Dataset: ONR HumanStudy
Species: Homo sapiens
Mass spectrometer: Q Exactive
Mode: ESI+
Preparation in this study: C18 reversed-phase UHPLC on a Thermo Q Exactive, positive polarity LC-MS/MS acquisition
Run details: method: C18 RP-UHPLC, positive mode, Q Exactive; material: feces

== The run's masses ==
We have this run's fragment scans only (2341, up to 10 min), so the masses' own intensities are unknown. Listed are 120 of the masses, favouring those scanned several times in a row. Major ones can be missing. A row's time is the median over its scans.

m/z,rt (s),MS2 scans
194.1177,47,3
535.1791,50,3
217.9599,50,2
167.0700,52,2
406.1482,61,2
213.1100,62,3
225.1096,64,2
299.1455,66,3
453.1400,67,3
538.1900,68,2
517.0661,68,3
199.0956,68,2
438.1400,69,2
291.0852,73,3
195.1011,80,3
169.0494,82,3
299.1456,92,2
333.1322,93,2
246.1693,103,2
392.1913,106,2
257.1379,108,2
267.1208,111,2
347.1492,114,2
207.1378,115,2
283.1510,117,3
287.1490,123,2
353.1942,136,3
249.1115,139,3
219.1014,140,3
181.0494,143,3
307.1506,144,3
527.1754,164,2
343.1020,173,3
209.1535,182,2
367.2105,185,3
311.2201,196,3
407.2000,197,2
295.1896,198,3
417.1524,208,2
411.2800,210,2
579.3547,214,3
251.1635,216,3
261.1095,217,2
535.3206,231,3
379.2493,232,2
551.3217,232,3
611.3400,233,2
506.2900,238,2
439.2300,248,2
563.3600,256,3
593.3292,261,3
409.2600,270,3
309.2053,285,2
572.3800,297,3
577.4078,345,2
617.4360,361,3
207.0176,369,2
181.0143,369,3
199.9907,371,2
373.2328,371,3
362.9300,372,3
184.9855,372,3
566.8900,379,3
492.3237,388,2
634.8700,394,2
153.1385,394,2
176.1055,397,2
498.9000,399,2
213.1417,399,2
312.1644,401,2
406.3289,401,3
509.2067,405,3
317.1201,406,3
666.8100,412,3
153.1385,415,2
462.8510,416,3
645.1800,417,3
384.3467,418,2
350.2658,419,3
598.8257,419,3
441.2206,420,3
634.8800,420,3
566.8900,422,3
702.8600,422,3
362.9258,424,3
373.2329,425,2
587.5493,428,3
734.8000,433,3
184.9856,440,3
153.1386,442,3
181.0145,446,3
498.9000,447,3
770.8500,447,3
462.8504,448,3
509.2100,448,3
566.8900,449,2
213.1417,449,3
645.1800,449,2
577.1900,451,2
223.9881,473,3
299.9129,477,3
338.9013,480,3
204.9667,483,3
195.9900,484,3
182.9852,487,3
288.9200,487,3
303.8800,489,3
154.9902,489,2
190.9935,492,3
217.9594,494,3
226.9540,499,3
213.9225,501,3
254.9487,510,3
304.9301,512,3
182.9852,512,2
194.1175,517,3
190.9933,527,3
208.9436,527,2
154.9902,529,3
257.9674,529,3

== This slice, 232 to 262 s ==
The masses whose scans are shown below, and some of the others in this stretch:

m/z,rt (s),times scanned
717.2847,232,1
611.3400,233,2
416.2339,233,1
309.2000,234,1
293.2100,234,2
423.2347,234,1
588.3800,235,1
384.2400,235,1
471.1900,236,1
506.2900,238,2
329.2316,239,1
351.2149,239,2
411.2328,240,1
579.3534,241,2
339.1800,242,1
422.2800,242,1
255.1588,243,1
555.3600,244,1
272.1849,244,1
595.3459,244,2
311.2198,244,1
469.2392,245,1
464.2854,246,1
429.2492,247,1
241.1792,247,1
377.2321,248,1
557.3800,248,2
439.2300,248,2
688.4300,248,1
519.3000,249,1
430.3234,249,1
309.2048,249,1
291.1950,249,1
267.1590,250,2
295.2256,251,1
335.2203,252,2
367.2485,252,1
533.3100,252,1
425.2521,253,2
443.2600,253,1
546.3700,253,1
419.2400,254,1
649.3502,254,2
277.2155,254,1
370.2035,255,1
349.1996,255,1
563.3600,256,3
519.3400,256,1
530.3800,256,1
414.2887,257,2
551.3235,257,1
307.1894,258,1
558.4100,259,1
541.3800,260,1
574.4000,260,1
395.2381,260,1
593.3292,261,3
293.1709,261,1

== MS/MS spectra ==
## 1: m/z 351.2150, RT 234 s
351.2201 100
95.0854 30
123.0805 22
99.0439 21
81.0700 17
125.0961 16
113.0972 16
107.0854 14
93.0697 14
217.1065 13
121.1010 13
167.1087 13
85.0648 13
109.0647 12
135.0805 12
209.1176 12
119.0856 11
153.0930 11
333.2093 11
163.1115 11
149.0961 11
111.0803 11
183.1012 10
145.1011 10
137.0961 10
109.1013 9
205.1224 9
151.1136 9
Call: Fragment formulas: 113.0972 C7H13O+, 107.0854 C8H11+, 99.0439 C5H7O2+, 95.0854 C7H11+, 93.0697 C7H9+, 81.0700 C6H9+. Composition C20H31O5+; not identified further.

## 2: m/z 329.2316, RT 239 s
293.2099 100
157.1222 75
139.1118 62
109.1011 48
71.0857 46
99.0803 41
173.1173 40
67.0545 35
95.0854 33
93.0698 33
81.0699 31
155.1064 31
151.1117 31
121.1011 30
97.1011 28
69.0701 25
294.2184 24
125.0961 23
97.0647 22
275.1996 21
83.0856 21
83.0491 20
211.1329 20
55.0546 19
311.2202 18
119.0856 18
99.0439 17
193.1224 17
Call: Assigned ions: 293.2099 C18H29O3+, 157.1222 C9H17O2+. Composition C18H33O5+; not identified further.

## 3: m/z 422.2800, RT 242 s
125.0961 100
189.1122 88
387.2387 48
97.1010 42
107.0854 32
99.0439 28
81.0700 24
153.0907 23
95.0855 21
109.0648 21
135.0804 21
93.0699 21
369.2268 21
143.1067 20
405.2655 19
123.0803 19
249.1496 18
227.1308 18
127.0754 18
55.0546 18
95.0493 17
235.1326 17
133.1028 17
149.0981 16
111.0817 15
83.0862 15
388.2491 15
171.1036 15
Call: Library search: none. No confident formula. Small ions: 107.0854 C8H11+, 97.1010 C7H13+, 95.0855 C7H11+, 93.0699 C7H9+, 81.0700 C6H9+.

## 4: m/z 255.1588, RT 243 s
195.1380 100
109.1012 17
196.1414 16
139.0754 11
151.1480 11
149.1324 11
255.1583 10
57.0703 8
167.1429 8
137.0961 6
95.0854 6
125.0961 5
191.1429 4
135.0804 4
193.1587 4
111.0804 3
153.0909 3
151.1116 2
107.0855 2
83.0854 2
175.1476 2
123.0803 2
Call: Assigned product ions: 195.1380 C12H19O2+, 139.0754 C8H11O2+, 109.1012 C8H13+. Composition C14H23O4+; not identified further.

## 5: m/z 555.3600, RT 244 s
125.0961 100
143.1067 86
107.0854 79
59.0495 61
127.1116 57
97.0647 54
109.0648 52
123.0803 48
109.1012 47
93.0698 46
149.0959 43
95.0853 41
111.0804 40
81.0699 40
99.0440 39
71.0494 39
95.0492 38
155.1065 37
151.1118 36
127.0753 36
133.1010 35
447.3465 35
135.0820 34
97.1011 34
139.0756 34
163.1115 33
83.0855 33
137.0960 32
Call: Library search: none. No confident formula. Small ions: 133.1010 C10H13+, 109.1012 C8H13+, 93.0698 C7H9+, 81.0699 C6H9+, 59.0495 C3H7O+.

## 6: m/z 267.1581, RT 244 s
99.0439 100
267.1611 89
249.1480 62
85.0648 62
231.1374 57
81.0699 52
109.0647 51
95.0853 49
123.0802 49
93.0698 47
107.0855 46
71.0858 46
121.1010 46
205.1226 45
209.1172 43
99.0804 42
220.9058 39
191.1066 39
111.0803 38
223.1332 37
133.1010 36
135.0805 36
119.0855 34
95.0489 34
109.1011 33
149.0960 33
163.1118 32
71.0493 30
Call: Assigned ions: 249.1480 C15H21O3+, 231.1374 C15H19O2+, 109.0647 C7H9O+, 99.0439 C5H7O2+, 85.0648 C5H9O+, 81.0699 C6H9+. Composition C15H23O4+; not identified further.
Ranked candidates: CC1=COC2OC3(C)CCC4C(C)CCC1C24OO3 as [M+H]+: 14% | Dihydroartemisinin, CC1CCC2C(C)C(O)OC3OC4(C)CCC1C32OO4 as [M+H-H2O]+: 9% | CC1CCC2C(C)C(O)OC3OCC4(C)CC1C32OO4 as [M+H-H2O]+: 4% | other: 73%

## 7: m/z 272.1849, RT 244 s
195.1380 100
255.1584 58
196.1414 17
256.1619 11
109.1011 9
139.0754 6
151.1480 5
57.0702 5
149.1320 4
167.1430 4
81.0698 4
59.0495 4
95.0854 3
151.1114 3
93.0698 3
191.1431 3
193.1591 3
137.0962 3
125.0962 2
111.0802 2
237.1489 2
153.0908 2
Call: Assigned product ions: 255.1584 C14H23O4+, 195.1380 C12H19O2+. Likely formula C14H22O4 ([M+NH4]+, ion C14H26NO4+).
Ranked candidates for C14H22O4 [M+NH4]+: CCC1(C(C)C)OC(=O)C(=C(C)OC(C)=O)C1C: 17% | CC(C)(C)CC(C)(C)C1=CC(=O)OC1CC(=O)O: 6% | CCC1(CC)OC(=O)C(=C(C)OC(C)=O)C1(C)C: 5% | other: 72%

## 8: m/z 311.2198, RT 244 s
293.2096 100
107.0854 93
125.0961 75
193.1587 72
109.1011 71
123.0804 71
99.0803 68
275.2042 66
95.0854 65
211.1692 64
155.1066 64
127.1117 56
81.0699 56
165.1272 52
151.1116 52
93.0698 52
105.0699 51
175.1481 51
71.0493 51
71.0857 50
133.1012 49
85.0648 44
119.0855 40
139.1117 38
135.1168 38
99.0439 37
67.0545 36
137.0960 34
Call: Peaks explained: 293.2096 C18H29O3+, 193.1587 C13H21O+, 109.1011 C8H13+, 107.0854 C8H11+. Composition C18H31O4+; not identified further.

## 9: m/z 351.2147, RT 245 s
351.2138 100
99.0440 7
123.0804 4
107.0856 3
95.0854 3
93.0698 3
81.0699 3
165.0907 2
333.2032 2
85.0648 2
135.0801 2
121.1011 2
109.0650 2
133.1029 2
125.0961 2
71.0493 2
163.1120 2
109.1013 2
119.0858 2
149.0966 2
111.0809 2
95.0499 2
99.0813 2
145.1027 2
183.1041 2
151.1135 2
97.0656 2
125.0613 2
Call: Assigned product ions: 107.0856 C8H11+, 99.0440 C5H7O2+. Composition C20H31O5+; not identified further.

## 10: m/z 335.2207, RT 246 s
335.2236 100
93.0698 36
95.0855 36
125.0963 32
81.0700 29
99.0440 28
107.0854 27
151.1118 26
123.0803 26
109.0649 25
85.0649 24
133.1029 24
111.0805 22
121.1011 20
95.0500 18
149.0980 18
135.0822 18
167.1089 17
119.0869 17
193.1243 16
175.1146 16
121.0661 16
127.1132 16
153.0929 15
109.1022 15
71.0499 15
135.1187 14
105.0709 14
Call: Assigned product ions: 151.1118 C10H15O+, 107.0854 C8H11+, 99.0440 C5H7O2+, 95.0855 C7H11+, 93.0698 C7H9+, 81.0700 C6H9+. Likely formula C20H30O4 ([M+H]+, ion C20H31O4+).

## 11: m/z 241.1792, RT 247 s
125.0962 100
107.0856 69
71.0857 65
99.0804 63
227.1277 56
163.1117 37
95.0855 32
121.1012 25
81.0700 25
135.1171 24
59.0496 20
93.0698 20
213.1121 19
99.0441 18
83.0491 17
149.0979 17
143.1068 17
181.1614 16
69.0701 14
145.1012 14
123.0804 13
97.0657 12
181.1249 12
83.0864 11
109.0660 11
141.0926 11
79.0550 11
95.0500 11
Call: Fragment formulas: 107.0856 C8H11+, 99.0804 C6H11O+, 71.0857 C5H11+. Likely formula C14H24O3 ([M+H]+, ion C14H25O3+).

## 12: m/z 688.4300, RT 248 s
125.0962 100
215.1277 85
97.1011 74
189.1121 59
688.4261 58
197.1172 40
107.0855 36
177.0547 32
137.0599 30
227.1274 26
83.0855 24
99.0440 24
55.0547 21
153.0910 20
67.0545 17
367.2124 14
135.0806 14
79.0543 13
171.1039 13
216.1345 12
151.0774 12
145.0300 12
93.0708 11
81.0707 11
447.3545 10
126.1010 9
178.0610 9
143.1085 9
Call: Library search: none. Formula candidates: C32H66NO12S+, score 0.14. Small ions: 107.0855 C8H11+, 97.1011 C7H13+, 83.0855 C6H11+, 67.0545 C5H7+, 55.0547 C4H7+.

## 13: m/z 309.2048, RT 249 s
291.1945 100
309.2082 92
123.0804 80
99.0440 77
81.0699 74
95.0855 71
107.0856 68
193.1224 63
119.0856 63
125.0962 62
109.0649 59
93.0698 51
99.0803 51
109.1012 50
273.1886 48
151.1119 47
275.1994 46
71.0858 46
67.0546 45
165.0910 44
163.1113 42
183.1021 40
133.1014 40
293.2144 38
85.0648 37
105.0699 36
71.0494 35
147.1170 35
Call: Assigned ions: 291.1945 C18H27O3+, 99.0440 C5H7O2+, 81.0699 C6H9+. Composition C18H29O4+; not identified further.

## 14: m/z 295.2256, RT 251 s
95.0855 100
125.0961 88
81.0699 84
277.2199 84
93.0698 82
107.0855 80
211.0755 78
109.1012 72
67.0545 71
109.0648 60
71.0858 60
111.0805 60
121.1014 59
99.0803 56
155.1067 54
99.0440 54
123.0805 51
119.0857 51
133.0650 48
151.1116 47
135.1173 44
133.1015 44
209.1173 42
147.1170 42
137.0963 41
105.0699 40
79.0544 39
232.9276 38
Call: Assigned product ions: 107.0855 C8H11+, 95.0855 C7H11+, 93.0698 C7H9+, 81.0699 C6H9+. Ion formula probably C18H31O3+.

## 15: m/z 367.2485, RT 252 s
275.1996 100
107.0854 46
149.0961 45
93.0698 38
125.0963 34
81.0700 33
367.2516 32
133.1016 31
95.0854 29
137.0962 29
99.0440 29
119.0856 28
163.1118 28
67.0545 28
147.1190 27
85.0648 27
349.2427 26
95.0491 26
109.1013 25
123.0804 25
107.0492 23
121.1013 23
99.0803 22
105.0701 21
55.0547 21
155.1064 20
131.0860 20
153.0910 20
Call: Fragments: 275.1996 C18H27O2+, 107.0854 C8H11+, 93.0698 C7H9+, 81.0700 C6H9+. Composition C21H35O5+; not identified further.

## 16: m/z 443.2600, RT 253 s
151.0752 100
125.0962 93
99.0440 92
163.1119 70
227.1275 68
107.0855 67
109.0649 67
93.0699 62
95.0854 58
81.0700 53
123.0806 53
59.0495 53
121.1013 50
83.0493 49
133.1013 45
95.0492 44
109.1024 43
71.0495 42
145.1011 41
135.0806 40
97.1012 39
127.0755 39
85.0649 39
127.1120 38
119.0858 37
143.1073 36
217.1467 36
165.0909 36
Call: Ion formula probably C23H39O8+. Another ion of the same compound would help confirm this.

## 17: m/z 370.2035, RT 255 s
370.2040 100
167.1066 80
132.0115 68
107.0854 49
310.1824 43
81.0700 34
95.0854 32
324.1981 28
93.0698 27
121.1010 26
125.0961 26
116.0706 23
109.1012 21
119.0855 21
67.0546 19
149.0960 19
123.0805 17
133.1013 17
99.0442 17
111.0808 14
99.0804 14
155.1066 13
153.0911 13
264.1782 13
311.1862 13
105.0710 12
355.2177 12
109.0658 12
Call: Assigned product ions: 167.1066 C10H15O2+, 132.0115 C4H6NO2S+. Likely formula C19H31NO4S ([M+H]+, ion C19H32NO4S+).

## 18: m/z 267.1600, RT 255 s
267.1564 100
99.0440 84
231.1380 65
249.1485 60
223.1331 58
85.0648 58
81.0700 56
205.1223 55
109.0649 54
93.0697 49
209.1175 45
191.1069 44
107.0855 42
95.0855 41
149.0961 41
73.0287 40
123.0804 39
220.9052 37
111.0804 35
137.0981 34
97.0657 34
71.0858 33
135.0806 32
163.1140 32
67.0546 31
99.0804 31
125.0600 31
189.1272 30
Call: Assigned product ions: 249.1485 C15H21O3+, 231.1380 C15H19O2+, 99.0440 C5H7O2+. Composition C15H23O4+; not identified further.

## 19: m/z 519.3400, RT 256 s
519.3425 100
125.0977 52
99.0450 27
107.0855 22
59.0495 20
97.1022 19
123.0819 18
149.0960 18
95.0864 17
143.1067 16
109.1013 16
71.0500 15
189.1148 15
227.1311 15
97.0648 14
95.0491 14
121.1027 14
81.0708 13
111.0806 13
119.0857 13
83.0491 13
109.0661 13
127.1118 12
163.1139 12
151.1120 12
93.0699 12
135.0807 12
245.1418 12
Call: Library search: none. No confident formula. Small ions: 107.0855 C8H11+, 99.0450 C5H7O2+, 97.1022 C7H13+, 95.0864 C7H11+, 59.0495 C3H7O+.

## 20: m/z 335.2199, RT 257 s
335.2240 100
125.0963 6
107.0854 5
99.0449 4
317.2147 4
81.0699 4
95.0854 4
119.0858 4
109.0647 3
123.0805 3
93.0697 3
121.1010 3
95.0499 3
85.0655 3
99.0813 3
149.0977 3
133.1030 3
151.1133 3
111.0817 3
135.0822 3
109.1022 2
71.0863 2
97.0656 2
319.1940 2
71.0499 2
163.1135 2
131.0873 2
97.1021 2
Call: Fragments: 119.0858 C9H11+, 109.0647 C7H9O+, 107.0854 C8H11+, 99.0449 C5H7O2+, 95.0854 C7H11+, 81.0699 C6H9+. Likely formula C20H30O4 ([M+H]+, ion C20H31O4+).

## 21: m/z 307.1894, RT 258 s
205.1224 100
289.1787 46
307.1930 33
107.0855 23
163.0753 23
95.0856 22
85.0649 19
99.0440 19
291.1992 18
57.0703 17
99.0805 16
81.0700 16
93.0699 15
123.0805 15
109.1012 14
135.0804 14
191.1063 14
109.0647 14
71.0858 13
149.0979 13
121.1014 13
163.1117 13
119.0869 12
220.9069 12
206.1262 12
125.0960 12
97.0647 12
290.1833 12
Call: Composition C18H27O4+; not identified further.

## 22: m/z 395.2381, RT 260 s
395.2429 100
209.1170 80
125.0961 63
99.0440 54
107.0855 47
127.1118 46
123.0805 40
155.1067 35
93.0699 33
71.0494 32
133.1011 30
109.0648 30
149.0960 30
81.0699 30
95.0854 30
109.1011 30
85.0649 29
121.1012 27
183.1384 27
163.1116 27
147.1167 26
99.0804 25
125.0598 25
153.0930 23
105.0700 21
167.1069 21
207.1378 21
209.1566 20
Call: Peaks explained: 209.1170 C12H17O3+, 107.0855 C8H11+, 99.0440 C5H7O2+. Ion formula probably C22H35O6+.

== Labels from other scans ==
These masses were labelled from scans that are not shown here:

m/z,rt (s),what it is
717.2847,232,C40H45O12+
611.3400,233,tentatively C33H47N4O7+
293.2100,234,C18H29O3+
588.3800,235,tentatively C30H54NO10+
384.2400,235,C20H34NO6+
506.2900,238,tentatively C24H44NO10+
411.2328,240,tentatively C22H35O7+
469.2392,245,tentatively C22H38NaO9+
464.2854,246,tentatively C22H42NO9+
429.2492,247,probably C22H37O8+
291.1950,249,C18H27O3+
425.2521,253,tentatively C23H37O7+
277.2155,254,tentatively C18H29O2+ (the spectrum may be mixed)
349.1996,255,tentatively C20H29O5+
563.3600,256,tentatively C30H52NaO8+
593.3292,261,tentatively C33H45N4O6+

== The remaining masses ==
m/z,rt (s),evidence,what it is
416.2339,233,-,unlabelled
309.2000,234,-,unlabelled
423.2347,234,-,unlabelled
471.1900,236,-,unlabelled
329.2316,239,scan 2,C18H33O5+
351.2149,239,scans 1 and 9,C20H31O5+
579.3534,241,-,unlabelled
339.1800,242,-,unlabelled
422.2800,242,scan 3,unlabelled
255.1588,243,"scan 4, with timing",probably [M+H]+ of the molecule that gives 272.1849 (C14H22O4)
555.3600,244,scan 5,unlabelled
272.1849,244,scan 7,probably C14H22O4 [M+NH4]+
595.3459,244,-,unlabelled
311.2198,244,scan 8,C18H31O4+
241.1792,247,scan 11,probably C14H24O3 [M+H]+
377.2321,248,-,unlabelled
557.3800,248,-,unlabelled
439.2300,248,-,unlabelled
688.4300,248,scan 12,unlabelled
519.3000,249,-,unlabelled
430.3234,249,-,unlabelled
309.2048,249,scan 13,C18H29O4+
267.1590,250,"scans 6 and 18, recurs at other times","C15H23O4+ (perhaps background, or a peak's tail)"
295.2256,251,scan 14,tentatively C18H31O3+
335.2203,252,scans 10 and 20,probably C20H30O4 [M+H]+
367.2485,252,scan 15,C21H35O5+
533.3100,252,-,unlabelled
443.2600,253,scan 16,tentatively C23H39O8+
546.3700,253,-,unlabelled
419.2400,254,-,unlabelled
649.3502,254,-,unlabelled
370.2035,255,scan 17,probably C19H31NO4S [M+H]+
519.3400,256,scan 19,unlabelled
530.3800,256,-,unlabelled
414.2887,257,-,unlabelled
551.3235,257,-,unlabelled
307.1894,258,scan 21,C18H27O4+
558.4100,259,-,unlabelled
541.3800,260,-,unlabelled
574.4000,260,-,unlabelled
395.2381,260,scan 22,tentatively C22H35O6+
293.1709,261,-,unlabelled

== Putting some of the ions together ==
- At 244 s, 2 masses probably come from one molecule, C14H22O4: 272.1849 [M+NH4]+ and 255.1588 [M+H]+.